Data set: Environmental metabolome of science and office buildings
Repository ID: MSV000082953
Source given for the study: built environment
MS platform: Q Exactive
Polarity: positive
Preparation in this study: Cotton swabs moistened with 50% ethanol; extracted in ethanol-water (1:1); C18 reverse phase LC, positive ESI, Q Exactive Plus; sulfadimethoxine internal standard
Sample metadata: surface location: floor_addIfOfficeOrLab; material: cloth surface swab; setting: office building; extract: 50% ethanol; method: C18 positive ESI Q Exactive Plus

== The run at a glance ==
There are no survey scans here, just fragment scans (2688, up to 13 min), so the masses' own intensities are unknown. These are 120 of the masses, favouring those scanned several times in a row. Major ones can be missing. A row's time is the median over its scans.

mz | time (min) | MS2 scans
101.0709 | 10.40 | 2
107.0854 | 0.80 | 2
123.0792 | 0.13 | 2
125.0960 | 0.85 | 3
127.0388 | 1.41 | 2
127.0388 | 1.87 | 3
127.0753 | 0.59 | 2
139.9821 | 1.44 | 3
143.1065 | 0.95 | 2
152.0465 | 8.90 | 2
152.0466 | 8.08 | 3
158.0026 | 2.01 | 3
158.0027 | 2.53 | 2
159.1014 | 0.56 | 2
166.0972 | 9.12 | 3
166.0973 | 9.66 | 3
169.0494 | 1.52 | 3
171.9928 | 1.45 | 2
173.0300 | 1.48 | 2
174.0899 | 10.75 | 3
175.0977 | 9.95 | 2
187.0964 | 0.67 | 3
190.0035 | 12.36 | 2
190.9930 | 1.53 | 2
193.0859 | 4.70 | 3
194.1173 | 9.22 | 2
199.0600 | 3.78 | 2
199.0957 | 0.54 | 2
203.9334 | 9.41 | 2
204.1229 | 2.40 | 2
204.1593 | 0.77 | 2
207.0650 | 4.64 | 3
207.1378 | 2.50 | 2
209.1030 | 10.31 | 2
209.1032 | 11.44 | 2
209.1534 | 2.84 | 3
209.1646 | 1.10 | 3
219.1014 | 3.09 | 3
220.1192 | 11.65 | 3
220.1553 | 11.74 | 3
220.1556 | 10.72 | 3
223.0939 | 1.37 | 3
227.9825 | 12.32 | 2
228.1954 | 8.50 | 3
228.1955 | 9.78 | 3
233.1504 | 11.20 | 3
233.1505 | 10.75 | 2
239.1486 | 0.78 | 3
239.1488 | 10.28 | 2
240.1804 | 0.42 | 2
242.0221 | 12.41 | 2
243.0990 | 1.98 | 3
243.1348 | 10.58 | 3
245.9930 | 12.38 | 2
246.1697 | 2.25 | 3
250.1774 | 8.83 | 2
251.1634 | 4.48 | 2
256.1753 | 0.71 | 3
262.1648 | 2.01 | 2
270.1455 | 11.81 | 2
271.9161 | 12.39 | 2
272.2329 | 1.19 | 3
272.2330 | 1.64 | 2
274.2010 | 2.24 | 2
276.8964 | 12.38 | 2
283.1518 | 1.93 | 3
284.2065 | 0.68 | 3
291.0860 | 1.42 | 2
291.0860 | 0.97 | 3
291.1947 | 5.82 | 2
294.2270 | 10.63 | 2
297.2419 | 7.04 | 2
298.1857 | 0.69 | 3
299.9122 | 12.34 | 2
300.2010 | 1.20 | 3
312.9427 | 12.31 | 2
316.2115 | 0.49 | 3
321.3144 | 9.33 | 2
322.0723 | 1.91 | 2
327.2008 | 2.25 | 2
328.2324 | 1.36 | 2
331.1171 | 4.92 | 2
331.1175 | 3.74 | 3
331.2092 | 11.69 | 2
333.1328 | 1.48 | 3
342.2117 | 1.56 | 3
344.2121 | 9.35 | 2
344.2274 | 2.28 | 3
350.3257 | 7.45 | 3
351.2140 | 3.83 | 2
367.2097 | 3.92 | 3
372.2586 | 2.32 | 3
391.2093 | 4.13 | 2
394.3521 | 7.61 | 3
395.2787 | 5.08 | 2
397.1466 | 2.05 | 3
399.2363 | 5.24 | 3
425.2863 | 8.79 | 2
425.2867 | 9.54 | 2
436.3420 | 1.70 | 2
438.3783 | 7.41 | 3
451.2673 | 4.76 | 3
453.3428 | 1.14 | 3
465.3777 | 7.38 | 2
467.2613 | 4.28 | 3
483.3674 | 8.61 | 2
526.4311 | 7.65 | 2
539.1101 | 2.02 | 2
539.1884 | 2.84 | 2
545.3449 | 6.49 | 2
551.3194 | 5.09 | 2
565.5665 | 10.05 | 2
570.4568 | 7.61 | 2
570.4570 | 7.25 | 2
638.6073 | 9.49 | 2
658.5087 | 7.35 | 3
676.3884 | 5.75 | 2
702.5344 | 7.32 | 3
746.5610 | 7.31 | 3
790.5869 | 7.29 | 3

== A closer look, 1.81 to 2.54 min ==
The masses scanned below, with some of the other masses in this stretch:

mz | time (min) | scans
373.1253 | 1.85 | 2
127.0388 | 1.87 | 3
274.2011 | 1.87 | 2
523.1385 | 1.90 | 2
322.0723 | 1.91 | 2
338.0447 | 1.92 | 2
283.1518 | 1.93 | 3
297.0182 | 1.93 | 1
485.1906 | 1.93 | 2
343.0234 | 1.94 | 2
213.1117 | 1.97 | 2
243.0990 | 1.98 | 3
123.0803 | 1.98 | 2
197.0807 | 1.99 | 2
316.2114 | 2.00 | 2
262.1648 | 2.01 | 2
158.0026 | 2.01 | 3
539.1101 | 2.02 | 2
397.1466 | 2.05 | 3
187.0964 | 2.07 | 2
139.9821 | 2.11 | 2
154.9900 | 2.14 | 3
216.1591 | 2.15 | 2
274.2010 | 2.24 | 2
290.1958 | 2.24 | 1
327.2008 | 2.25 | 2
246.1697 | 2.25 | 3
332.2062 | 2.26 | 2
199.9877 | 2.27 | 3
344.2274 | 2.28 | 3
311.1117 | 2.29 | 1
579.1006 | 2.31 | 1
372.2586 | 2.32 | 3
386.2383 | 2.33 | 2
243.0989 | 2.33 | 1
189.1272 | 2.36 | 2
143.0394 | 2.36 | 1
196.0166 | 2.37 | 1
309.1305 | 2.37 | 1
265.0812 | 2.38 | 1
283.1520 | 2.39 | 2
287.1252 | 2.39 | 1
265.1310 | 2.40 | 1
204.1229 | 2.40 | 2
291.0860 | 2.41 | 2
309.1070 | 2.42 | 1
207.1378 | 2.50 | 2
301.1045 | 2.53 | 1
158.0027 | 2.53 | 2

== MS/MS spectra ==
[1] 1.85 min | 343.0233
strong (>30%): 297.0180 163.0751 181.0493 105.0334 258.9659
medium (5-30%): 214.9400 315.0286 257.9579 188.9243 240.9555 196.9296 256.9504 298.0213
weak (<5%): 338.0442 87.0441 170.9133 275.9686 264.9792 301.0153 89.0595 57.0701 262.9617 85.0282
Likely metal adduct ion. (p = 0.53)

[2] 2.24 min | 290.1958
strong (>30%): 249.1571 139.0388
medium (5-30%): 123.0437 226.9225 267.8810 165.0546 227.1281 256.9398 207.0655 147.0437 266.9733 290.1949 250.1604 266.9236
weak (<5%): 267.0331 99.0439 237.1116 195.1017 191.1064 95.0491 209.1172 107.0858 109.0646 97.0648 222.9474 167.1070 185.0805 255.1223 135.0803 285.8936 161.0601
Ion formula probably C14H28NO5+. This scan alone may not settle the call. (p = 0.72).
Peak formulas, by exact mass:
- 123.0437 = C7H7O2+
- 139.0388 = C7H7O3+
- 147.0437 = C9H7O2+
- 227.1281 = C12H19O4+
- 290.1949 = precursor

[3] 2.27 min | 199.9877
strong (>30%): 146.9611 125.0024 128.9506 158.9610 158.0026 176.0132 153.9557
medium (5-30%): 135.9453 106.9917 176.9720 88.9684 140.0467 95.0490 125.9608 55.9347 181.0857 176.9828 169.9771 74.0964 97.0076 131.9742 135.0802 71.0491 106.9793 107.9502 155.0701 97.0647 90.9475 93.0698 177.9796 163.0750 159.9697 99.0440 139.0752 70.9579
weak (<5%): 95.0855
Probably not a sample metabolite as such: iron adduct ion, FeC5H8N2O3+. (p = 0.95)

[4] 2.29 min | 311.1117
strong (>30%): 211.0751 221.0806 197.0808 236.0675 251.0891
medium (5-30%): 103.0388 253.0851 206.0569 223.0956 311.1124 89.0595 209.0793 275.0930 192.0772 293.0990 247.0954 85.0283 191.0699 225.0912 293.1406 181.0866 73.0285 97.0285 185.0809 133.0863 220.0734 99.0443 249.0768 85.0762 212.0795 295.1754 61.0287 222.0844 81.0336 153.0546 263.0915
Ion formula probably C15H19O7+. (p = 0.78).
Peak formulas, by exact mass:
- 61.0287 = C2H5O2+
- 73.0285 = C3H5O2+
- 81.0336 = C5H5O+
- 85.0283 = C4H5O2+
- 89.0595 = C4H9O2+
- 97.0285 = C5H5O2+
- 99.0443 = C5H7O2+
- 103.0388 = C4H7O3+
- 133.0863 = C6H13O3+
- 153.0546 = C8H9O3+
- 181.0866 = C10H13O3+
- 185.0809 = C9H13O4+
- 191.0699 = C11H11O3+
- 192.0772 = C11H12O3+•
- 197.0808 = C10H13O4+
- 206.0569 = C11H10O4+•
- 211.0751 = C14H11O2+
- 221.0806 = C12H13O4+
- 223.0956 = C12H15O4+
- 236.0675 = C12H12O5+•
- 247.0954 = C14H15O4+
- 263.0915 = C14H15O5+
- 311.1124 = precursor

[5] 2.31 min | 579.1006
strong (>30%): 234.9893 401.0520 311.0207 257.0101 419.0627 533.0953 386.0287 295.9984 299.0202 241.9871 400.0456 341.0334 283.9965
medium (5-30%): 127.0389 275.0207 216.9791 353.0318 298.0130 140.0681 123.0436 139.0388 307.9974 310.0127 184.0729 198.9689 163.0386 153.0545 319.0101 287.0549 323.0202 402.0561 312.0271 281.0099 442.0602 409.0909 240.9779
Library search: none. No confident formula. Mass differences fit CH2O2 to 533.0953. By mass alone: 153.0545 C8H9O3+, 139.0388 C7H7O3+, 127.0389 C6H7O3+, 123.0436 C7H7O2+.

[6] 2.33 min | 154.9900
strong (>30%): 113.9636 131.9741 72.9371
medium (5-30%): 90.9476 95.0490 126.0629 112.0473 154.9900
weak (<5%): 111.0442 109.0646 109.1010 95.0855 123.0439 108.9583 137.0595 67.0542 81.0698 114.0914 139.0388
Likely inorganic or metal-containing ion. (p = 0.80)

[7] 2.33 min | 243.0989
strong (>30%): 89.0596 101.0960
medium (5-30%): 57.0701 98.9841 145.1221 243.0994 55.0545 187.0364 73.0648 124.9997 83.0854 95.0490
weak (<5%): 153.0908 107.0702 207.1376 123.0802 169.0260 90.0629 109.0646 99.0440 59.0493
[M+H]+ of C8H19O6P, probably 2-(2-butoxyethoxy)ethyl dihydrogen phosphate, CCCCOCCOCCOP(=O)(O)O. (p = 0.72).
Candidates for C8H19O6P [M+H]+, with the chance of each:
- 2-(2-butoxyethoxy)ethyl dihydrogen phosphate, CCCCOCCOCCOP(=O)(O)O: 72%
- not listed: 28%
Peak formulas, by exact mass:
- 55.0545 = C4H7+
- 57.0701 = C4H9+ (piece *CCCC)
- 73.0648 = C4H9O+ (piece *OCCCC)
- 83.0854 = C6H11+
- 89.0596 = C4H9O2+
- 95.0490 = C6H7O+
- 98.9841 = H4O4P+
- 101.0960 = C6H13O+ (piece *CCOCCCC)
- 124.9997 = C2H6O4P+
- 145.1221 = C8H17O2+ (piece *CCOCCOCCCC)
- 187.0364 = C4H12O6P+ (piece *OCCOCCOP(=O)(O)O)
- 243.0994 = precursor

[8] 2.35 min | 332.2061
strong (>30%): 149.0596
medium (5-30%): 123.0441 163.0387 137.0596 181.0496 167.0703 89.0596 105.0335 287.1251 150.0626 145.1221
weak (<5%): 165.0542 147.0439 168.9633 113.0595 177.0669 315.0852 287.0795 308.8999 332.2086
Ion formula probably C16H30NO6+. This scan alone may not settle the call. (p = 0.78).
Peak formulas, by exact mass:
- 89.0596 = C4H9O2+
- 105.0335 = C7H5O+
- 123.0441 = C7H7O2+
- 137.0596 = C8H9O2+
- 145.1221 = C8H17O2+
- 147.0439 = C9H7O2+
- 149.0596 = C9H9O2+
- 163.0387 = C9H7O3+
- 165.0542 = C9H9O3+
- 167.0703 = C9H11O3+
- 181.0496 = C9H9O4+
- 332.2086 = precursor

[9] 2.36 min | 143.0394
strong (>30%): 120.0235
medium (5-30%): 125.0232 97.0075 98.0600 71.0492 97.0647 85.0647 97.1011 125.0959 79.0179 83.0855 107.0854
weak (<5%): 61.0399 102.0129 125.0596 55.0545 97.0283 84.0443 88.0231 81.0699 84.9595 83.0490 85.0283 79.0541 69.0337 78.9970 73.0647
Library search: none. No confident formula. By mass alone: 98.0600 C5H8NO+, 97.0647 C6H9O+, 71.0492 C4H7O+.

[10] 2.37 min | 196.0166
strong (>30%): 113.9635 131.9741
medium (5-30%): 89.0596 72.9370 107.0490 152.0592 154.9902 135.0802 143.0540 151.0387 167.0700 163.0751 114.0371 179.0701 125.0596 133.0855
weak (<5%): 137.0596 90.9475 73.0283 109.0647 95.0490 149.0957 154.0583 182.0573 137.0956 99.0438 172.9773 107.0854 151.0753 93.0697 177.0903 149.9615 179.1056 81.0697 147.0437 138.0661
Probably not a sample metabolite as such: iron adduct ion, FeC6H10N3O+. (p = 0.73)

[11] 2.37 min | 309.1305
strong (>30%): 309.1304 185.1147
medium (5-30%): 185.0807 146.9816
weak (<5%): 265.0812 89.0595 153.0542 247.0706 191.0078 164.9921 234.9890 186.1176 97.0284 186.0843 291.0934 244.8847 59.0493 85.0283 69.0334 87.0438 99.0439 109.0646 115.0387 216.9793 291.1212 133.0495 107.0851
Ion formula probably C14H22NaO6+. (p = 0.63).
Peak formulas, by exact mass:
- 59.0493 = C3H7O+
- 69.0334 = C4H5O+
- 85.0283 = C4H5O2+
- 89.0595 = C4H9O2+
- 97.0284 = C5H5O2+
- 153.0542 = C8H9O3+
- 185.0807 = C9H13O4+
- 185.1147 = C8H18NaO3+
- 309.1304 = precursor

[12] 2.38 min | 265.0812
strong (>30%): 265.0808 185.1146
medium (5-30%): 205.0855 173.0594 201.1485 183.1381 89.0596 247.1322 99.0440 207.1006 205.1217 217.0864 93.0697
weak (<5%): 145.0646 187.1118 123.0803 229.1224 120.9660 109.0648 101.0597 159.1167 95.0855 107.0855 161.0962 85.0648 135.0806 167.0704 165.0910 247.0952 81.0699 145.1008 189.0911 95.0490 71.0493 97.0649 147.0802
Appears at about the same time as scan 7, and together they fit one molecule, C8H19O6P, as [M+H]+ there and [M+Na]+ here. Tentatively 2-(2-butoxyethoxy)ethyl dihydrogen phosphate, CCCCOCCOCCOP(=O)(O)O (C8H19O6P, [M+Na]+). This ion alone may not settle the call. (p = 0.55).
Peak formulas, by exact mass:
- 71.0493 = C4H7O+
- 81.0699 = C6H9+
- 85.0648 = C5H9O+
- 89.0596 = C4H9O2+
- 93.0697 = C7H9+
- 95.0490 = C6H7O+
- 95.0855 = C7H11+
- 97.0649 = C6H9O+
- 99.0440 = C5H7O2+
- 101.0597 = C5H9O2+
- 107.0855 = C8H11+
- 109.0648 = C7H9O+
- 123.0803 = C8H11O+
- 185.1146 = C8H18NaO3+
- 265.0808 = precursor

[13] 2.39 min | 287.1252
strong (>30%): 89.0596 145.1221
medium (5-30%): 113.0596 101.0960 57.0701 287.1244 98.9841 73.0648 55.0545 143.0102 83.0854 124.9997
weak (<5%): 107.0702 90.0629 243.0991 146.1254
Likely formula C10H23O7P ([M+H]+, ion C10H24O7P+). (p = 0.90).
Candidates for C10H23O7P [M+H]+, with the chance of each:
- CCCCOCCOCCOP(=O)(O)OCCO (in silico): 9%
- 2-[2-(2-butoxyethoxy)ethoxy]ethyl dihydrogen phosphate, CCCCOCCOCCOCCOP(=O)(O)O (in silico): 6%
- not listed: 85%
Peak formulas, by exact mass:
- 55.0545 = C4H7+
- 57.0701 = C4H9+
- 73.0648 = C4H9O+
- 83.0854 = C6H11+
- 89.0596 = C4H9O2+
- 98.9841 = H4O4P+
- 101.0960 = C6H13O+
- 113.0596 = C6H9O2+
- 124.9997 = C2H6O4P+
- 143.0102 = C2H8O5P+
- 145.1221 = C8H17O2+
- 287.1244 = precursor

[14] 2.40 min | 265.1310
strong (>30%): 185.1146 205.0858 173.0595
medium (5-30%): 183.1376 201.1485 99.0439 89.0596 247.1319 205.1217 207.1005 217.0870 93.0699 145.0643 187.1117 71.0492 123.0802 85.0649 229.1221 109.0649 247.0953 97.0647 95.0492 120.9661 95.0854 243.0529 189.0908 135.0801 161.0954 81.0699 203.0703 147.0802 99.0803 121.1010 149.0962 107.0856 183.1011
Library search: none. No confident formula. By mass alone: 161.0954 C11H13O+, 149.0962 C10H13O+, 145.0643 C10H9O+, 135.0801 C9H11O+, 123.0802 C8H11O+, 121.1010 C9H13+, 109.0649 C7H9O+, 107.0856 C8H11+, 99.0803 C6H11O+, 99.0439 C5H7O2+, 97.0647 C6H9O+, 95.0854 C7H11+, 95.0492 C6H7O+, 93.0699 C7H9+, 89.0596 C4H9O2+, 85.0649 C5H9O+, 81.0699 C6H9+, 71.0492 C4H7O+. Often a marker: 89.0596 (polyethylene glycol unit); isomers are possible.

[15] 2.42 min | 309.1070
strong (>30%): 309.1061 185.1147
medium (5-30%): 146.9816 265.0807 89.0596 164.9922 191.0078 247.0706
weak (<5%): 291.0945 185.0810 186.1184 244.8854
Appears at about the same time as scan 13, and together they fit one molecule, C10H23O7P, as [M+H]+ there and [M+Na]+ here. The ion is then C10H23NaO7P+.
Candidates for C10H23O7P [M+Na]+, with the chance of each:
- CCCCOCCOCCOP(=O)(O)OCCO (in silico): 10%
- not listed: 90%
Peak formulas, by exact mass:
- 89.0596 = C4H9O2+
- 146.9816 = C2H5NaO4P+
- 164.9922 = C2H7NaO5P+
- 185.0810 = C9H13O4+
- 185.1147 = C8H18NaO3+
- 191.0078 = C4H9NaO5P+
- 247.0706 = C8H17NaO5P+
- 265.0807 = C8H19NaO6P+
- 309.1061 = precursor

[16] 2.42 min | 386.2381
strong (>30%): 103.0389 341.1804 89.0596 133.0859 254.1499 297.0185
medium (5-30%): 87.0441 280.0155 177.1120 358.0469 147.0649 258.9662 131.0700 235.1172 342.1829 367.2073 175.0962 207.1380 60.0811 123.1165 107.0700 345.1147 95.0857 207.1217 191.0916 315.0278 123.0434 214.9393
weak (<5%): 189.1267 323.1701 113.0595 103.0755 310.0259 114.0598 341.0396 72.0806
Likely formula C16H32O9 ([M+NH4]+, ion C16H36NO9+). (p = 0.85).
Candidates for C16H32O9 [M+NH4]+, with the chance of each:
- CCOC(=O)COCCOCCOCCOCCOCCOCCO: 15%
- not listed: 85%
Peak formulas, by exact mass:
- 87.0441 = C4H7O2+
- 89.0596 = C4H9O2+
- 95.0857 = C7H11+
- 103.0389 = C4H7O3+
- 103.0755 = C5H11O2+
- 107.0700 = C4H11O3+
- 113.0595 = C6H9O2+
- 123.0434 = C7H7O2+
- 123.1165 = C9H15+
- 131.0700 = C6H11O3+
- 133.0859 = C6H13O3+
- 147.0649 = C6H11O4+
- 175.0962 = C8H15O4+
- 177.1120 = C8H17O4+
- 189.1267 = C13H17O+
- 191.0916 = C8H15O5+
- 207.1217 = C9H19O5+
- 207.1380 = C13H19O2+
- 323.1701 = C14H27O8+
- 341.1804 = C14H29O9+

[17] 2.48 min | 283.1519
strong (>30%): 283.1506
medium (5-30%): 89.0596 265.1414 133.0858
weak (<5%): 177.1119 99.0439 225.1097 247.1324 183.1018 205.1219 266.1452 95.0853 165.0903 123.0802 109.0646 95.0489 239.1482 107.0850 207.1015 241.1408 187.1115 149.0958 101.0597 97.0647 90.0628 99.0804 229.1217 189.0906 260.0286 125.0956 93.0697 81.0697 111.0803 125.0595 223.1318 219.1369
Likely formula C13H24O5 ([M+Na]+, ion C13H24NaO5+). This scan alone may not settle the call. (p = 0.71).
Peak formulas, by exact mass:
- 89.0596 = C4H9O2+
- 95.0489 = C6H7O+
- 95.0853 = C7H11+
- 97.0647 = C6H9O+
- 99.0439 = C5H7O2+
- 99.0804 = C6H11O+
- 101.0597 = C5H9O2+
- 107.0850 = C8H11+
- 109.0646 = C7H9O+
- 123.0802 = C8H11O+
- 125.0956 = C8H13O+
- 133.0858 = C6H13O3+
- 149.0958 = C10H13O+
- 165.0903 = C10H13O2+
- 177.1119 = C8H17O4+
- 183.1018 = C10H15O3+
- 187.1115 = C13H15O+
- 205.1219 = C13H17O2+
- 225.1097 = C10H18NaO4+
- 241.1408 = C11H22NaO4+
- 265.1414 = C13H22NaO4+
- 283.1506 = precursor

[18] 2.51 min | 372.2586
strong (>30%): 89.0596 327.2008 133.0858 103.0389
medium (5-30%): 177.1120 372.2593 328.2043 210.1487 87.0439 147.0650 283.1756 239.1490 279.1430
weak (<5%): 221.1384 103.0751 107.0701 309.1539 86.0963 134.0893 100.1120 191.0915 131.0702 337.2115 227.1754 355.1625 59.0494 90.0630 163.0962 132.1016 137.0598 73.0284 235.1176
Likely formula C16H34O8 ([M+NH4]+, ion C16H38NO8+). (p = 0.83).
Candidates for C16H34O8 [M+NH4]+, with the chance of each:
- CCOCCOCCOCCOCCOCCOCCOCCO: 13%
- not listed: 87%
Peak formulas, by exact mass:
- 87.0439 = C4H7O2+
- 89.0596 = C4H9O2+
- 103.0389 = C4H7O3+
- 103.0751 = C5H11O2+
- 133.0858 = C6H13O3+
- 147.0650 = C6H11O4+
- 177.1120 = C8H17O4+
- 239.1490 = C10H23O6+
- 283.1756 = C12H27O7+
- 327.2008 = C14H31O8+
- 372.2593 = precursor

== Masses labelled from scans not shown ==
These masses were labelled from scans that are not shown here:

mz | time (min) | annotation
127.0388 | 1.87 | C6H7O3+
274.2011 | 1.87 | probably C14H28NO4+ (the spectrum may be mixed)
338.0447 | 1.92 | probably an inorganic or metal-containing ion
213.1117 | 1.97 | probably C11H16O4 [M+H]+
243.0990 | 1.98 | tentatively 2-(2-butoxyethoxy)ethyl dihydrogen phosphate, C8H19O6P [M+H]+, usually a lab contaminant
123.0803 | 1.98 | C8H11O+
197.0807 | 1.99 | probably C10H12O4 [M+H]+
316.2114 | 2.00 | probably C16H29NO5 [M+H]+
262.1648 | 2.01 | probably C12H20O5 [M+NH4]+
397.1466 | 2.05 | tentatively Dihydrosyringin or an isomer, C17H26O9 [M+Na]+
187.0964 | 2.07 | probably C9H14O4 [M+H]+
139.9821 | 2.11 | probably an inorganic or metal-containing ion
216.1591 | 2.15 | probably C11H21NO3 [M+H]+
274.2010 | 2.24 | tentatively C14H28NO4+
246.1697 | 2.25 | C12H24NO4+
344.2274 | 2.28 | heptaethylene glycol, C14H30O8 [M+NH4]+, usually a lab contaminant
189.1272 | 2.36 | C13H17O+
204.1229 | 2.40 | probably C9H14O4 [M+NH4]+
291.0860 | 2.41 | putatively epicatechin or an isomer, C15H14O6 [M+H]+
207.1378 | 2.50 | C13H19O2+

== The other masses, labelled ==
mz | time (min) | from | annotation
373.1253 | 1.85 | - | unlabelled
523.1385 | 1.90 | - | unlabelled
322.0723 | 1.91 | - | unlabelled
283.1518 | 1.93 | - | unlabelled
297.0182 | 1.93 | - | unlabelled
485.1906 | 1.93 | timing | probably [2M+H]+ of the molecule that gives 243.0990 (tentatively 2-(2-butoxyethoxy)ethyl dihydrogen phosphate), usually a lab contaminant
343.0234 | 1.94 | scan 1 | probably a metal adduct ion
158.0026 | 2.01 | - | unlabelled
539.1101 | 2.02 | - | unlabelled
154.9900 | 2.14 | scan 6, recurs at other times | probably an inorganic or metal-containing ion (perhaps background, or a peak's tail)
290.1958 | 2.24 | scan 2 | tentatively C14H28NO5+
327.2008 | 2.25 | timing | probably [M+H]+ of the molecule that gives 344.2274 (heptaethylene glycol), usually a lab contaminant
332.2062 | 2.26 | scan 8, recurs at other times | tentatively C16H30NO6+ (perhaps background, or a peak's tail)
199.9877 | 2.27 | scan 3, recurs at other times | probably an iron adduct ion (perhaps background, or a peak's tail)
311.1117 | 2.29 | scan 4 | tentatively C15H19O7+
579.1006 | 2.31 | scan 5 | unlabelled
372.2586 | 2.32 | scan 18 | probably C16H34O8 [M+NH4]+, in a PEG-type series, so probably a contaminant
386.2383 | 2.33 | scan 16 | probably C16H32O9 [M+NH4]+
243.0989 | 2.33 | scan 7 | likely 2-(2-butoxyethoxy)ethyl dihydrogen phosphate, C8H19O6P [M+H]+, usually a lab contaminant
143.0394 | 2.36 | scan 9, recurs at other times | unlabelled (perhaps background, or a peak's tail)
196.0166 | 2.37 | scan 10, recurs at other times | probably an iron adduct ion (perhaps background, or a peak's tail)
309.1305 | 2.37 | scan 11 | tentatively C14H22NaO6+
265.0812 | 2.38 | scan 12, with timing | probably [M+Na]+ of the molecule that gives 243.0989 (likely 2-(2-butoxyethoxy)ethyl dihydrogen phosphate), usually a lab contaminant
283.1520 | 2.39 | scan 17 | probably C13H24O5 [M+Na]+
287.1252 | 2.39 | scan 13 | probably C10H23O7P [M+H]+
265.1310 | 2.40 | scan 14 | unlabelled
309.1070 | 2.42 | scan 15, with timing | probably [M+Na]+ of the molecule that gives 287.1252 (C10H23O7P)
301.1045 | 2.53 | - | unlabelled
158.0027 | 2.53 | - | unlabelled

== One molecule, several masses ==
- At 1.98 min, 2 masses probably come from one molecule, tentatively 2-(2-butoxyethoxy)ethyl dihydrogen phosphate (C8H19O6P), usually a lab contaminant: 243.0990 [M+H]+ and 485.1906 [2M+H]+.
- At 2.28 min, 2 masses probably come from one molecule, heptaethylene glycol (C14H30O8), usually a lab contaminant: 344.2274 [M+NH4]+ and 327.2008 [M+H]+.
- At 2.33 min, 2 masses probably come from one molecule, likely 2-(2-butoxyethoxy)ethyl dihydrogen phosphate (C8H19O6P), usually a lab contaminant: 243.0989 [M+H]+ and 265.0812 [M+Na]+.
- At 2.39 min, 2 masses probably come from one molecule, C10H23O7P: 287.1252 [M+H]+ and 309.1070 [M+Na]+.